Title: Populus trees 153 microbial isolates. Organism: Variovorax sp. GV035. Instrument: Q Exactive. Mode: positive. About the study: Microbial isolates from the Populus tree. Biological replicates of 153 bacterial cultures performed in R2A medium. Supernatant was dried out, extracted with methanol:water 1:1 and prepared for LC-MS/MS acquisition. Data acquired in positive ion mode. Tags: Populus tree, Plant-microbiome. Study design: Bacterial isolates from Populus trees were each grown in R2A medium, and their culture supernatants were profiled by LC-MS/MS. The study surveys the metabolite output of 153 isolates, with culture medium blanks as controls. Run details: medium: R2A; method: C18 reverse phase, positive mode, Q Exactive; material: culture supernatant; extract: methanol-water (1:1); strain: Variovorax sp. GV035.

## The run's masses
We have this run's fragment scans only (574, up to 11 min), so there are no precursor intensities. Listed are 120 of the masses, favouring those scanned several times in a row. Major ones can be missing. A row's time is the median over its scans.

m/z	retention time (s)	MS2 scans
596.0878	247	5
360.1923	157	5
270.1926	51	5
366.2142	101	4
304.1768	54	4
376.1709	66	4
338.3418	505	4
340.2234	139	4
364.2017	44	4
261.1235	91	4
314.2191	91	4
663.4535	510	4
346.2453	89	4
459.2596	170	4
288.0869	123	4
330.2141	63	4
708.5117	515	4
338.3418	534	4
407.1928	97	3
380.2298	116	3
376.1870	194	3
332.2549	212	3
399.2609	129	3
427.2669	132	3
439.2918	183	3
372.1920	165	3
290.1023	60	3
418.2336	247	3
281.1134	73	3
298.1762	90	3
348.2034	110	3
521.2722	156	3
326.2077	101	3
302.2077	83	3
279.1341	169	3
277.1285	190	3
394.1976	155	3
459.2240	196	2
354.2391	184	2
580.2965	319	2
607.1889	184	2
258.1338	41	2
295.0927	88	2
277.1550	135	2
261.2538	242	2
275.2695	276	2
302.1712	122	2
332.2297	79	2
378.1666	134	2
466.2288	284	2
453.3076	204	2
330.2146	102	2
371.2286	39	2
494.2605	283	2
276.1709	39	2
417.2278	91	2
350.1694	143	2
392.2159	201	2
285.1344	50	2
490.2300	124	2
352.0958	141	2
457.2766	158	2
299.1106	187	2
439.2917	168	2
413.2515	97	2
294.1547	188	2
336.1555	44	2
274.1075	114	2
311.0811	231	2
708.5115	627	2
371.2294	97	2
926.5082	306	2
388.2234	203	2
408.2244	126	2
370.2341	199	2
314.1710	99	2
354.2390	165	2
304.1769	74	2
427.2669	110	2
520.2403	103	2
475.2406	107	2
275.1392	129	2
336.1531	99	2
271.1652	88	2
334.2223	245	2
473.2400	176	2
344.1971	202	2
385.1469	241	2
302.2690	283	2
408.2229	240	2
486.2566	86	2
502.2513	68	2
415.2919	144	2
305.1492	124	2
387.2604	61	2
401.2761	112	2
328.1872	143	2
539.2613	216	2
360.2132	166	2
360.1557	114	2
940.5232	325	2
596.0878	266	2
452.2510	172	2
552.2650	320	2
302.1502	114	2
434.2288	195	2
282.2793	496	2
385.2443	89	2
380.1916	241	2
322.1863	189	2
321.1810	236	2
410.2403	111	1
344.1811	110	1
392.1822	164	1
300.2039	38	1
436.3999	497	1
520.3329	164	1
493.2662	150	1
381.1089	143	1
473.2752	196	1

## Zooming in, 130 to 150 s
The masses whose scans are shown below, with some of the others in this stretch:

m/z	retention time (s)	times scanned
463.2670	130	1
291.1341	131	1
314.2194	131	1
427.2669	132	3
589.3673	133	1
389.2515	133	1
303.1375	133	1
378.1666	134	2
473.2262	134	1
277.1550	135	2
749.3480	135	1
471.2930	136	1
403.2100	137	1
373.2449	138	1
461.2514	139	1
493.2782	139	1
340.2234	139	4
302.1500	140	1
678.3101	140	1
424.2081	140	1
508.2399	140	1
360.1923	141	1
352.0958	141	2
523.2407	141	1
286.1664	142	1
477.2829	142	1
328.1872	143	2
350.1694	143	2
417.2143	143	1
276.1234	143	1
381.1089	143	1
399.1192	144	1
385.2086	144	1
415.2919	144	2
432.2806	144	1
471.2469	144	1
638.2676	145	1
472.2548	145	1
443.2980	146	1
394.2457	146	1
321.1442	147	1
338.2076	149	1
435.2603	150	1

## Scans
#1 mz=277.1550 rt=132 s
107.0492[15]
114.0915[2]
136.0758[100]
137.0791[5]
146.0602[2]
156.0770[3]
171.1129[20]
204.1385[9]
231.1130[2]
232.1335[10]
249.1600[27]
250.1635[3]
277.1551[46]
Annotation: The ion is C15H21N2O3+. Estimated probability 1.00. Class: Carboxylic acids and derivatives.
Annotated peaks: 277.1551 = precursor; 249.1600 = C14H21N2O2+; 232.1335 = C14H18NO2+; 204.1385 = C13H18NO+; 171.1129 = C8H15N2O2+; 136.0758 = C8H10NO+; 107.0492 = C7H7O+

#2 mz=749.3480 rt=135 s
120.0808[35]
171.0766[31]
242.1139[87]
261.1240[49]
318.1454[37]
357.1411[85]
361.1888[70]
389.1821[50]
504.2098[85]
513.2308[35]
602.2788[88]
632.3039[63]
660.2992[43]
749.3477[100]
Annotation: Ion C33H49N8O12+, likely [M+H]+ of C33H48N8O12; structure open. Estimated probability 0.91.
Annotated peaks: 749.3477 = precursor; 660.2992 = C30H42N7O10+; 632.3039 = C29H42N7O9+; 602.2788 = C24H40N7O11+; 513.2308 = C21H33N6O9+; 261.1240 = C14H17N2O3+; 242.1139 = C10H16N3O4+; 171.0766 = C7H11N2O3+

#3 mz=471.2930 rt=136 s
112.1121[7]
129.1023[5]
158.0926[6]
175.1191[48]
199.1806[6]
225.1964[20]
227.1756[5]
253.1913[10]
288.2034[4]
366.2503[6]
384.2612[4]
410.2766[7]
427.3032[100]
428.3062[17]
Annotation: Precursor loses CO2 to 427.3032. Small ions: 158.0926 C6H12N3O2+, 112.1121 C7H14N+. Ranked ion formulas (unconfirmed): C21H39N6O6+ 0.25. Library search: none.

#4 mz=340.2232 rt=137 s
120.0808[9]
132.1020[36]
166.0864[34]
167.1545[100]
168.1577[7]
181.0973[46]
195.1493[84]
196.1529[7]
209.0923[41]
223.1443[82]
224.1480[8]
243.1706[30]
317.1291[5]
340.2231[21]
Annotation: Ion C17H30N3O4+, likely [M+H]+ of C17H29N3O4; structure open. Estimated probability 0.98.
Annotated peaks: 340.2231 = precursor; 243.1706 = C12H23N2O3+; 223.1443 = C12H19N2O2+; 209.0923 = C10H13N2O3+; 195.1493 = C11H19N2O+; 181.0973 = C9H13N2O2+; 167.1545 = C10H19N2+; 166.0864 = C9H12NO2+; 132.1020 = C6H14NO2+

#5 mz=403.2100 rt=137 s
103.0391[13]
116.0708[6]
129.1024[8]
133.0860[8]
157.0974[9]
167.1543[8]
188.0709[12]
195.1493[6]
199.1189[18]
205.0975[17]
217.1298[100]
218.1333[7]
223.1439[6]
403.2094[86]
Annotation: Small ions: 167.1543 C10H19N2+, 157.0974 C7H13N2O2+, 133.0860 C6H13O3+, 116.0708 C5H10NO2+, 103.0391 C4H7O3+. No confident formula. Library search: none.

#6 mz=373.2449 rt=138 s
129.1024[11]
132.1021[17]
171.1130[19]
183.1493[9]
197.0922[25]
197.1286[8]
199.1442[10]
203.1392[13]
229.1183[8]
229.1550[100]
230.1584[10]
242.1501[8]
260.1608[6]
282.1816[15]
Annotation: Ion C17H33N4O5+, likely [M+H]+ of C17H32N4O5; structure open. Estimated probability 0.78.
Annotated peaks: 282.1816 = C14H24N3O3+; 260.1608 = C11H22N3O4+; 242.1501 = C11H20N3O3+; 229.1550 = C11H21N2O3+; 229.1183 = C10H17N2O4+; 203.1392 = C9H19N2O3+; 199.1442 = C10H19N2O2+; 197.1286 = C10H17N2O2+; 197.0922 = C9H13N2O3+; 183.1493 = C10H19N2O+; 171.1130 = C8H15N2O2+; 132.1021 = C6H14NO2+

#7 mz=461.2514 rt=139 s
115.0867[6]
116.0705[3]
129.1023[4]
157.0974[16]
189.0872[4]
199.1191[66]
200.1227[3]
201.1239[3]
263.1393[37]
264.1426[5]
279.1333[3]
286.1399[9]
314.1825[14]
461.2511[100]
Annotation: Small ions: 157.0974 C7H13N2O2+, 115.0867 C5H11N2O+. Ranked ion formulas (unconfirmed): C22H33N6O5+ 0.50. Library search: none.

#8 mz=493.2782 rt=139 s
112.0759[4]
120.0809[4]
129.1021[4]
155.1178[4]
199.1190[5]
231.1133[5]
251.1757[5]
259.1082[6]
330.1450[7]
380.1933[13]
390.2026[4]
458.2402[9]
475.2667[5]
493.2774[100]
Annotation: Ion C23H37N6O6+, likely [M+H]+ of C23H36N6O6; structure open. Estimated probability 0.91.
Annotated peaks: 493.2774 = precursor; 475.2667 = C23H35N6O5+; 458.2402 = C23H32N5O5+; 390.2026 = C20H28N3O5+; 380.1933 = C17H26N5O5+; 330.1450 = C17H20N3O4+; 259.1082 = C14H15N2O3+; 251.1757 = C14H23N2O2+; 231.1133 = C13H15N2O2+; 199.1190 = C8H15N4O2+; 155.1178 = C8H15N2O+; 112.0759 = C6H10NO+

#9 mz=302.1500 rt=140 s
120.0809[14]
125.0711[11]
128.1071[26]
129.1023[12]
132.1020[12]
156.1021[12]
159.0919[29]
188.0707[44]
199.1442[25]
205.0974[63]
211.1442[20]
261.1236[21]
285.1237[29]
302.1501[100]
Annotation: The ion is C16H20N3O3+. Estimated probability 1.00. Class: Carboxylic acids and derivatives.
Annotated peaks: 302.1501 = precursor; 285.1237 = C16H17N2O3+; 261.1236 = C14H17N2O3+; 205.0974 = C11H13N2O2+; 188.0707 = C11H10NO2+; 159.0919 = C10H11N2+; 156.1021 = C8H14NO2+; 132.1020 = C6H14NO2+; 128.1071 = C7H14NO+; 125.0711 = C6H9N2O+

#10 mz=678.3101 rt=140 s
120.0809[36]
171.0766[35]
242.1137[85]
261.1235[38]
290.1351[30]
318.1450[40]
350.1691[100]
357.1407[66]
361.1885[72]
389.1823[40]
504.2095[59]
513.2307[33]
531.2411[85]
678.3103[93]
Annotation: Tentative composition C30H44N7O11+. Another ion of the same compound would help confirm this. Estimated probability 0.64.
Annotated peaks: 678.3103 = precursor; 531.2411 = C21H35N6O10+; 513.2307 = C21H33N6O9+; 504.2095 = C23H30N5O8+; 318.1450 = C16H20N3O4+; 290.1351 = C11H20N3O6+; 261.1235 = C14H17N2O3+; 242.1137 = C10H16N3O4+; 171.0766 = C7H11N2O3+

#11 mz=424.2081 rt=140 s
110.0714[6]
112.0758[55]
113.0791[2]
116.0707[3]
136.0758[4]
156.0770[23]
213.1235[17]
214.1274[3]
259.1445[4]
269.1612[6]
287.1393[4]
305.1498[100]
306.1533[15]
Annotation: Ion C20H30N3O7+, likely [M+H]+ of C20H29N3O7; structure open. A better scan would help confirm this. Estimated probability 0.80.
Annotated peaks: 305.1498 = C16H21N2O4+; 259.1445 = C15H19N2O2+; 213.1235 = C10H17N2O3+; 156.0770 = C6H10N3O2+; 112.0758 = C6H10NO+; 110.0714 = C5H8N3+

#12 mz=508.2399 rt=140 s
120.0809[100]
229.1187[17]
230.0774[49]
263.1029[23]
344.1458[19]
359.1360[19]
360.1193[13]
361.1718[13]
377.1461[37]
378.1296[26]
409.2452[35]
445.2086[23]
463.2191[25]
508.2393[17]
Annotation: Ion C23H34N5O8+, likely [M+H]+ of C23H33N5O8; structure open. Estimated probability 1.00. Class: Polypeptides.
Annotated peaks: 508.2393 = precursor; 463.2191 = C22H31N4O7+; 445.2086 = C22H29N4O6+; 409.2452 = C20H33N4O5+; 378.1296 = C17H20N3O7+; 377.1461 = C17H21N4O6+; 361.1718 = C14H25N4O7+; 360.1193 = C17H18N3O6+; 359.1360 = C17H19N4O5+; 344.1458 = C14H22N3O7+; 263.1029 = C13H15N2O4+; 230.0774 = C8H12N3O5+; 229.1187 = C10H17N2O4+

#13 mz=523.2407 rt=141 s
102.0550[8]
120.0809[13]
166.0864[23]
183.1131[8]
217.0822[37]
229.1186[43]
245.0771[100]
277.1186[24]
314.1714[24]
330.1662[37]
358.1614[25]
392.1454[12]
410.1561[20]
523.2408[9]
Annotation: Ion C24H35N4O9+, likely [M+H]+ of C24H34N4O9; structure open. Estimated probability 1.00.
Annotated peaks: 523.2408 = precursor; 410.1561 = C18H24N3O8+; 392.1454 = C18H22N3O7+; 358.1614 = C15H24N3O7+; 330.1662 = C14H24N3O6+; 314.1714 = C14H24N3O5+; 277.1186 = C14H17N2O4+; 245.0771 = C9H13N2O6+; 229.1186 = C10H17N2O4+; 217.0822 = C8H13N2O5+; 183.1131 = C9H15N2O2+; 166.0864 = C9H12NO2+; 102.0550 = C4H8NO2+

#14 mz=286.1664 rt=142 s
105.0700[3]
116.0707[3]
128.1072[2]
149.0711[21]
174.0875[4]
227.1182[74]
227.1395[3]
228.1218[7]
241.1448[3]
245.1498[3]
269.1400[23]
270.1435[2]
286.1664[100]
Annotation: Ion C15H20N5O+, likely [M+H]+ of C15H19N5O; structure open. Estimated probability 0.79.
Annotated peaks: 286.1664 = precursor; 269.1400 = C15H17N4O+; 227.1182 = C14H15N2O+; 149.0711 = C8H9N2O+; 105.0700 = C8H9+

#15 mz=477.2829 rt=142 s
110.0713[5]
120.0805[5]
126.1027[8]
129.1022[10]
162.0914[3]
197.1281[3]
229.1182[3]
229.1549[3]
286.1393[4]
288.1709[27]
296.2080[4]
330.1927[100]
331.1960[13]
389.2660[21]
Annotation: Small ions: 126.1027 C6H12N3+. Ranked ion formulas (unconfirmed): C23H37N6O5+ 0.08. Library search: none.

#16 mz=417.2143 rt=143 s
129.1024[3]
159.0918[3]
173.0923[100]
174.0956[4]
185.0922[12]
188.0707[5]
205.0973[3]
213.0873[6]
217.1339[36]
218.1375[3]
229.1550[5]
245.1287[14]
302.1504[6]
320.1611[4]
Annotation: Tentatively O=C(O)CNC(=O)C1CCCN1C(=O)C(Cc1ccccc1)NC(=O)C1CCCN1 or a related isomer (C21H28N4O5, [M+H]+). Estimated probability 0.50.
Annotated peaks: 302.1504 = C16H20N3O3+; 245.1287 = C14H17N2O2+; 229.1550 = C11H21N2O3+; 217.1339 = C13H17N2O+; 213.0873 = C9H13N2O4+; 188.0707 = C11H10NO2+; 185.0922 = C8H13N2O3+; 173.0923 = C7H13N2O3+

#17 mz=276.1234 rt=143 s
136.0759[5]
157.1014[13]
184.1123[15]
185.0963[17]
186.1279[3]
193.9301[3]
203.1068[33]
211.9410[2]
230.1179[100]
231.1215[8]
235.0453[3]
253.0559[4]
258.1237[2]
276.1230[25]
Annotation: The ion is C15H18NO4+. Estimated probability 0.94.
Annotated peaks: 276.1230 = precursor; 230.1179 = C14H16NO2+; 203.1068 = C13H15O2+; 185.0963 = C13H13O+; 184.1123 = C13H14N+; 157.1014 = C12H13+; 136.0759 = C8H10NO+

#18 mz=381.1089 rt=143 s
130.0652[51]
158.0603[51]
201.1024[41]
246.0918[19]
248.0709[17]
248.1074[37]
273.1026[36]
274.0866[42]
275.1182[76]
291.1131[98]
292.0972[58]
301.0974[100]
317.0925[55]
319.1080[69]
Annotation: Ion C20H17N2O6+, likely [M+H]+ of C20H16N2O6; structure open. Estimated probability 0.77.
Ranked candidates for C20H16N2O6 [M+H]+: O=C(O)C1CC2(O)c3ccccc3N3C(=Cc4ccc(O)c(O)c4)C(=O)N1C32 (0.18); COc1cc(C=Cc2ccc3cccc([N+](=O)[O-])c3n2)ccc1OCC(=O)O (0.06); Cc1ccc(Oc2ccccc2-c2c(C(=O)O)c(N)[nH]c(=O)c2C(=O)O)cc1 (0.05); Cc1cccc(Oc2ccc(-c3c(C(=O)O)c(N)[nH]c(=O)c3C(=O)O)cc2)c1 (0.05); Cc1ccc(Oc2ccc(-c3c(C(=O)O)c(N)[nH]c(=O)c3C(=O)O)cc2)cc1 (0.04); not listed (0.62)
Annotated peaks: 319.1080 = C19H15N2O3+; 317.0925 = C19H13N2O3+; 301.0974 = C19H13N2O2+; 292.0972 = C18H14NO3+; 291.1131 = C18H15N2O2+; 275.1182 = C18H15N2O+; 274.0866 = C18H12NO2+; 273.1026 = C18H13N2O+; 248.1074 = C17H14NO+; 248.0709 = C16H10NO2+; 246.0918 = C17H12NO+; 201.1024 = C12H13N2O+; 158.0603 = C10H8NO+; 130.0652 = C9H8N+

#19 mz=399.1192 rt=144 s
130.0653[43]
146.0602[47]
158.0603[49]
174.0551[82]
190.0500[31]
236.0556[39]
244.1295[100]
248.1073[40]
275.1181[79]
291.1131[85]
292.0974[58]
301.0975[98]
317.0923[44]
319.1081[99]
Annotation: Tentative composition C20H19N2O7+. Another ion of the same compound would help confirm this. Estimated probability 0.76.
Annotated peaks: 319.1081 = C19H15N2O3+; 317.0923 = C19H13N2O3+; 301.0975 = C19H13N2O2+; 292.0974 = C18H14NO3+; 291.1131 = C18H15N2O2+; 275.1181 = C18H15N2O+; 248.1073 = C17H14NO+; 236.0556 = C11H10NO5+; 190.0500 = C10H8NO3+; 174.0551 = C10H8NO2+; 158.0603 = C10H8NO+; 146.0602 = C9H8NO+; 130.0653 = C9H8N+

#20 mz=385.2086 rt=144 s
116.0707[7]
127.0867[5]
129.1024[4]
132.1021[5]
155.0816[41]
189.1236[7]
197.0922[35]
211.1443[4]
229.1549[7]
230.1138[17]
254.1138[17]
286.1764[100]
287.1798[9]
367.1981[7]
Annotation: Tentative composition C17H29N4O6+. Estimated probability 0.56.
Annotated peaks: 367.1981 = C17H27N4O5+; 286.1764 = C13H24N3O4+; 254.1138 = C11H16N3O4+; 230.1138 = C9H16N3O4+; 229.1549 = C11H21N2O3+; 211.1443 = C11H19N2O2+; 197.0922 = C9H13N2O3+; 189.1236 = C8H17N2O3+; 155.0816 = C7H11N2O2+; 132.1021 = C6H14NO2+; 127.0867 = C6H11N2O+; 116.0707 = C5H10NO2+

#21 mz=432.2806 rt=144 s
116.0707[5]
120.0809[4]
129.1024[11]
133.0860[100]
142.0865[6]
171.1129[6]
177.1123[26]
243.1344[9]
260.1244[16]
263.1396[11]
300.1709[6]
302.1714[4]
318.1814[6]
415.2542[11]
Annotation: Tentative composition C18H42NO10+. Estimated probability 0.54.
Annotated peaks: 415.2542 = C18H39O10+; 177.1123 = C8H17O4+; 142.0865 = C7H12NO2+; 133.0860 = C6H13O3+; 116.0707 = C5H10NO2+

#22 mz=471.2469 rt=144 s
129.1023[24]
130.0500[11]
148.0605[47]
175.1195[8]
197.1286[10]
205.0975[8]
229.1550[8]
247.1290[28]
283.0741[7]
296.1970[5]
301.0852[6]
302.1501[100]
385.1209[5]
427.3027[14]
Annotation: Ion C21H35N4O8+, likely [M+H]+ of C21H34N4O8; structure open. A better scan would help confirm this. Estimated probability 0.84.
Annotated peaks: 296.1970 = C15H26N3O3+; 247.1290 = C10H19N2O5+; 229.1550 = C11H21N2O3+; 205.0975 = C11H13N2O2+; 197.1286 = C10H17N2O2+; 175.1195 = C6H15N4O2+; 148.0605 = C5H10NO4+; 130.0500 = C5H8NO3+

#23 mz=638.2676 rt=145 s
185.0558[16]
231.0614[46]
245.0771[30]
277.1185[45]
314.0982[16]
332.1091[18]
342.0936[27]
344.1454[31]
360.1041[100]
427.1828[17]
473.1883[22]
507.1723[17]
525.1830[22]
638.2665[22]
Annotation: Ion C28H40N5O12+, likely [M+H]+ of C28H39N5O12; structure open. Estimated probability 1.00. Class: Carboxylic acids and derivatives.
Annotated peaks: 638.2665 = precursor; 525.1830 = C22H29N4O11+; 507.1723 = C22H27N4O10+; 473.1883 = C19H29N4O10+; 360.1041 = C13H18N3O9+; 344.1454 = C14H22N3O7+; 342.0936 = C13H16N3O8+; 332.1091 = C12H18N3O8+; 314.0982 = C12H16N3O7+; 277.1185 = C14H17N2O4+; 245.0771 = C9H13N2O6+; 231.0614 = C8H11N2O6+; 185.0558 = C7H9N2O4+

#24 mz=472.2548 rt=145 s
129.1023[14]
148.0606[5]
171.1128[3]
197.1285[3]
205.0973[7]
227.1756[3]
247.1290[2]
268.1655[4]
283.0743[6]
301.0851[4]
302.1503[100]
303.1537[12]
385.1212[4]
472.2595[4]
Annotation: Small ions: 148.0606 C5H10NO4+. No confident formula. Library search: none.

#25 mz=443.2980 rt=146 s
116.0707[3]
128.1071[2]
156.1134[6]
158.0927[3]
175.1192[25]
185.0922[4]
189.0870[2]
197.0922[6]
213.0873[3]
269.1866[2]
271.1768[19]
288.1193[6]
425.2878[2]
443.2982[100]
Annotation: Ion C20H39N6O5+, likely [M+H]+ of C20H38N6O5; structure open. Estimated probability 0.95. Class: Polypeptides.
Annotated peaks: 443.2982 = precursor; 425.2878 = C20H37N6O4+; 271.1768 = C12H23N4O3+; 269.1866 = C14H25N2O3+; 213.0873 = C9H13N2O4+; 197.0922 = C9H13N2O3+; 189.0870 = C7H13N2O4+; 185.0922 = C8H13N2O3+; 175.1192 = C6H15N4O2+; 158.0927 = C6H12N3O2+; 156.1134 = C7H14N3O+; 128.1071 = C7H14NO+; 116.0707 = C5H10NO2+

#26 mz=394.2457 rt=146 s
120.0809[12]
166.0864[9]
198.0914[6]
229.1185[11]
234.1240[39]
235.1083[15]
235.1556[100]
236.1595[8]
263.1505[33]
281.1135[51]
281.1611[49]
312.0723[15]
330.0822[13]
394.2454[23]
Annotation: No confident formula. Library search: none.

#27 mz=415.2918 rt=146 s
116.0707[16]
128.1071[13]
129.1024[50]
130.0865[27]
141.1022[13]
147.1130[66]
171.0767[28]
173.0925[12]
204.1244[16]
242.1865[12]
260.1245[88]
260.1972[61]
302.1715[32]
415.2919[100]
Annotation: Ion C20H39N4O5+, likely [M+H]+ of C20H38N4O5; structure open. Estimated probability 0.92. Class: Polypeptides.
Annotated peaks: 415.2919 = precursor; 302.1715 = C13H24N3O5+; 260.1972 = C12H26N3O3+; 260.1245 = C10H18N3O5+; 242.1865 = C12H24N3O2+; 173.0925 = C7H13N2O3+; 171.0767 = C7H11N2O3+; 147.1130 = C6H15N2O2+; 141.1022 = C7H13N2O+; 130.0865 = C6H12NO2+; 128.1071 = C7H14NO+; 116.0707 = C5H10NO2+

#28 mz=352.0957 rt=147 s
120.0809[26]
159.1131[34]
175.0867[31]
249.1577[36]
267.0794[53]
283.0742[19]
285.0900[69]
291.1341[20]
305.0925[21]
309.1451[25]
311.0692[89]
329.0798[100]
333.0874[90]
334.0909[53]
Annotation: No confident formula. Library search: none.

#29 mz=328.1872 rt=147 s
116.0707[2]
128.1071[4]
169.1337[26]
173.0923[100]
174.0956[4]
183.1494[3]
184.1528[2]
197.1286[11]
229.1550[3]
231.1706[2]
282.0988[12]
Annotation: Ion C15H26N3O5+, likely [M+H]+ of C15H25N3O5; structure open. A better scan would help confirm this. Estimated probability 0.88.
Ranked candidates for C15H25N3O5 [M+H]+: CCC(C)C(NC(=O)C1CCCN1C(=O)CNC(C)=O)C(=O)O (in silico) (0.11); not listed (0.89)
Annotated peaks: 197.1286 = C10H17N2O2+; 173.0923 = C7H13N2O3+; 169.1337 = C9H17N2O+; 128.1071 = C7H14NO+

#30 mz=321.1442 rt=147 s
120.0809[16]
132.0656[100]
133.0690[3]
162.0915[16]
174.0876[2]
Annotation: Ion C16H21N2O5+, likely [M+H]+ of C16H20N2O5; structure open. Estimated probability 0.96. Class: Carboxylic acids and derivatives.
Ranked candidates for C16H20N2O5 [M+H]+: CC(=O)NC(Cc1ccccc1)C(=O)N1CC(O)CC1C(=O)O (in silico) (0.23); not listed (0.77)
Annotated peaks: 162.0915 = C10H12NO+; 132.0656 = C5H10NO3+

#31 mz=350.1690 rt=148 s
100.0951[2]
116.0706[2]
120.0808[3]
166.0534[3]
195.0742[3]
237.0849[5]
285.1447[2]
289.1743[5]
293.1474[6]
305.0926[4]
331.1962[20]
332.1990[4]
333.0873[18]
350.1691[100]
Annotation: Appears at about the same time as scan 29, and together they fit one molecule, C15H25N3O5, as [M+H]+ there and [M+Na]+ here. The ion is then C15H25N3NaO5+.

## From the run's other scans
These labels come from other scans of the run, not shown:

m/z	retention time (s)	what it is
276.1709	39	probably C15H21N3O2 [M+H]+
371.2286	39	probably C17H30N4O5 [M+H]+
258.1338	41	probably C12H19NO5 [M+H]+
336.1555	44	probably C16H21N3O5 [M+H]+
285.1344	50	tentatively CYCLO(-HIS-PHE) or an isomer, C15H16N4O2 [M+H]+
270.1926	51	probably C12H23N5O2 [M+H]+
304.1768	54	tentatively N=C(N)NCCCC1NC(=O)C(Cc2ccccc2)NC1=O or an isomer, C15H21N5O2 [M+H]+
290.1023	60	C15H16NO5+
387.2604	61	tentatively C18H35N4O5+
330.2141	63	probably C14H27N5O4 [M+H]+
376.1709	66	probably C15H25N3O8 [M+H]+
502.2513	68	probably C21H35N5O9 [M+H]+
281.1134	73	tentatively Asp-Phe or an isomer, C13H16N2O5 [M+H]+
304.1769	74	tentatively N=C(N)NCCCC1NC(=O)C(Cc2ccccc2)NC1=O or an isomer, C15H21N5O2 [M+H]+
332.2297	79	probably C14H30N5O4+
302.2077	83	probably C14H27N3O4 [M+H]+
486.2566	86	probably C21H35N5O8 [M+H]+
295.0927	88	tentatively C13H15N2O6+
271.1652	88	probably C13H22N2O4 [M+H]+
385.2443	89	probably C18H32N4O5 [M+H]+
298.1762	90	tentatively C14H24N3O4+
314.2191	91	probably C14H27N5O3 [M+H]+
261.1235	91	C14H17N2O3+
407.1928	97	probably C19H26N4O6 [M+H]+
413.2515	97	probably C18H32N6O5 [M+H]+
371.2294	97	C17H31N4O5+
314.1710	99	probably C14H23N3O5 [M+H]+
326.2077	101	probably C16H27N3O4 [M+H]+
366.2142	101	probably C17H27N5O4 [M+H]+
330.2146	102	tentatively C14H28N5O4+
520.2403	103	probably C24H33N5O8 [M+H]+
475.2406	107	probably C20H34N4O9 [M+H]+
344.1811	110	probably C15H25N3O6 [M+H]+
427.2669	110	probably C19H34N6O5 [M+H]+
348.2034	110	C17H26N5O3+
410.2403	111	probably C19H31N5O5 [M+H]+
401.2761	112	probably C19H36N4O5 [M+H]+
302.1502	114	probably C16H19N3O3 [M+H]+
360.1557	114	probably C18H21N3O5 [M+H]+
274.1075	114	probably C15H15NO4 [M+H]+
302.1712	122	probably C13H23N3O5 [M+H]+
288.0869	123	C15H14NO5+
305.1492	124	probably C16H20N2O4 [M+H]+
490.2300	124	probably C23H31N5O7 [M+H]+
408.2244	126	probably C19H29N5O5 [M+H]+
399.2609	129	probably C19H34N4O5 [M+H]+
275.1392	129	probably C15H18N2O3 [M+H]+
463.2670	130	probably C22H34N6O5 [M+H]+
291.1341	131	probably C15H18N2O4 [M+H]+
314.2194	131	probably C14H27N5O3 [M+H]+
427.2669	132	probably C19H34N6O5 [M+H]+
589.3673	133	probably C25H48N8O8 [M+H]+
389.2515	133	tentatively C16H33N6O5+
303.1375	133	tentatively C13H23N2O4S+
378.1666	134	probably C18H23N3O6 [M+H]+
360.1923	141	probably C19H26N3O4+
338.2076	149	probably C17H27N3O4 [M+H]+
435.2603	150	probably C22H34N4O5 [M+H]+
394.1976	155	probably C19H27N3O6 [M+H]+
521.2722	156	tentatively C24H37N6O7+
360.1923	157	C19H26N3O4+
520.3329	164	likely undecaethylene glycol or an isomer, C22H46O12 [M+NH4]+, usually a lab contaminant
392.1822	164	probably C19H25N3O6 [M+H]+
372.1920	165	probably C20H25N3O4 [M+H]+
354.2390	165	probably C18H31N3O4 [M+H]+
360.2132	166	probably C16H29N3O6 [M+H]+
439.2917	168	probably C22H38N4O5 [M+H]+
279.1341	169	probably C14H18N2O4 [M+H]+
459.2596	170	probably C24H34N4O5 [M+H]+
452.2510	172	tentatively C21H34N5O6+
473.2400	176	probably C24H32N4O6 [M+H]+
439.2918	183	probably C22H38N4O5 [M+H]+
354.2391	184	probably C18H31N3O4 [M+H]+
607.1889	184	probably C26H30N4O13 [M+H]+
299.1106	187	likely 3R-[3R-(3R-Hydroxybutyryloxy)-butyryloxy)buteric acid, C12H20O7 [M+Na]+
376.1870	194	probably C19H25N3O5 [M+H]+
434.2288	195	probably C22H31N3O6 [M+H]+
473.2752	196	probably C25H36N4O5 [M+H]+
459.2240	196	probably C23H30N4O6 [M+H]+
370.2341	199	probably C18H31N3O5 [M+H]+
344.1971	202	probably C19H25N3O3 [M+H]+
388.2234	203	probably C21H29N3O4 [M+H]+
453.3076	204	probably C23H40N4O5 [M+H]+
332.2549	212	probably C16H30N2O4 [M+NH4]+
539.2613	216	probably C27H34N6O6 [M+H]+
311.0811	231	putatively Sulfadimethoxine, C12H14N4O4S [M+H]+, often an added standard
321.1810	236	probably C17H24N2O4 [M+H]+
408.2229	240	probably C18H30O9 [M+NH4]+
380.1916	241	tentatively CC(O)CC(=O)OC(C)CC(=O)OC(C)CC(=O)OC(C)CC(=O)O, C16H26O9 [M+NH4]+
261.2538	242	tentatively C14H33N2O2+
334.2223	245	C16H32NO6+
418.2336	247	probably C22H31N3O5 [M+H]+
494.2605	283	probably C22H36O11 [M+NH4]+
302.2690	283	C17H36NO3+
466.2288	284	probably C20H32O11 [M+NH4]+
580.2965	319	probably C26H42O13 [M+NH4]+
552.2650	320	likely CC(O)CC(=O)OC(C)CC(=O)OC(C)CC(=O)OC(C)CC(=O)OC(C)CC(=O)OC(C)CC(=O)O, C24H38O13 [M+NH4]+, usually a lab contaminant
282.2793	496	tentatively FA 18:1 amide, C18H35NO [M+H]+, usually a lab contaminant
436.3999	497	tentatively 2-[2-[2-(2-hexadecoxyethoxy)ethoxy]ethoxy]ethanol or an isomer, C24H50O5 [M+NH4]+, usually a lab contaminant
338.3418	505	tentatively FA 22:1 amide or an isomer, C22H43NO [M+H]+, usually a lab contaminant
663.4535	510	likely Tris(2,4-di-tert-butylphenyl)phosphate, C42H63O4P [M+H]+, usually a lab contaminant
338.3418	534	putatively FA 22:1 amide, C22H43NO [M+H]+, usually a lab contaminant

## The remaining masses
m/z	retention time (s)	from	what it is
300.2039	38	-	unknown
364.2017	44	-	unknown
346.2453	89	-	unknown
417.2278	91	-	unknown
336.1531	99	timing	probably [M+Na]+ of the molecule that gives 314.1710 (C14H23N3O5)
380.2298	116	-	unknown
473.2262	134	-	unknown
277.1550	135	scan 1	C15H21N2O3+
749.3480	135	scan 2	probably C33H48N8O12 [M+H]+
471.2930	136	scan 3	unknown
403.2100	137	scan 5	unknown
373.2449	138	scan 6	probably C17H32N4O5 [M+H]+
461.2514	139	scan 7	unknown
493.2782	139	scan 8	probably C23H36N6O6 [M+H]+
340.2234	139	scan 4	probably C17H29N3O4 [M+H]+
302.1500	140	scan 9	C16H20N3O3+
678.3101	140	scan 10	tentatively C30H44N7O11+
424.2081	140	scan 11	probably C20H29N3O7 [M+H]+
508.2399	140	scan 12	probably C23H33N5O8 [M+H]+
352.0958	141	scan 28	unknown
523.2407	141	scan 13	probably C24H34N4O9 [M+H]+
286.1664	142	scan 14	probably C15H19N5O [M+H]+
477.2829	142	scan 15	unknown
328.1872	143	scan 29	probably C15H25N3O5 [M+H]+
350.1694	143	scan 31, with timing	probably [M+Na]+ of the molecule that gives 328.1872 (C15H25N3O5)
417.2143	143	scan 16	tentatively O=C(O)CNC(=O)C1CCCN1C(=O)C(Cc1ccccc1)NC(=O)C1CCCN1 or an isomer, C21H28N4O5 [M+H]+
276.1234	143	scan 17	C15H18NO4+
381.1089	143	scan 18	probably C20H16N2O6 [M+H]+
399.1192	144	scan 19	tentatively C20H19N2O7+
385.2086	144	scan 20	tentatively C17H29N4O6+
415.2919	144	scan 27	probably C20H38N4O5 [M+H]+
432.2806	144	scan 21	tentatively C18H42NO10+
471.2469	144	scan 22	probably C21H34N4O8 [M+H]+
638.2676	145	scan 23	probably C28H39N5O12 [M+H]+
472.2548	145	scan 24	unknown
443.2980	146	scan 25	probably C20H38N6O5 [M+H]+
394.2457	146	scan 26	unknown
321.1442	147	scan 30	probably C16H20N2O5 [M+H]+
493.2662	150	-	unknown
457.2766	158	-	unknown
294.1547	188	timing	probably [M+NH4]+ of the molecule that gives 299.1106 (C12H20O7)
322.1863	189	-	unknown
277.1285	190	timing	probably [M+H]+ of the molecule that gives 299.1106 (C12H20O7)
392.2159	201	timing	probably [M+Na]+ of the molecule that gives 370.2341 (C18H31N3O5)
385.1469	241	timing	probably [M+Na]+ of the molecule that gives 380.1916 (C16H26O9)
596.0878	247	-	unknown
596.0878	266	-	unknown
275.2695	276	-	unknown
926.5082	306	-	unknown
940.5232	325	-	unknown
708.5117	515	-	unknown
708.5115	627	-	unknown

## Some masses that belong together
- At 99 s, 2 masses probably come from one molecule, C14H23N3O5: 314.1710 [M+H]+ and 336.1531 [M+Na]+.
- At 143 s, 2 masses probably come from one molecule, C15H25N3O5: 328.1872 [M+H]+ and 350.1694 [M+Na]+.
- At 187 s, 3 masses probably come from one molecule, likely 3R-[3R-(3R-Hydroxybutyryloxy)-butyryloxy)buteric acid (C12H20O7): 299.1106 [M+Na]+, 277.1285 [M+H]+ and 294.1547 [M+NH4]+.
- At 199 s, 2 masses probably come from one molecule, C18H31N3O5: 370.2341 [M+H]+ and 392.2159 [M+Na]+.
- At 241 s, 2 masses probably come from one molecule, tentatively CC(O)CC(=O)OC(C)CC(=O)OC(C)CC(=O)OC(C)CC(=O)O (C16H26O9): 380.1916 [M+NH4]+ and 385.1469 [M+Na]+.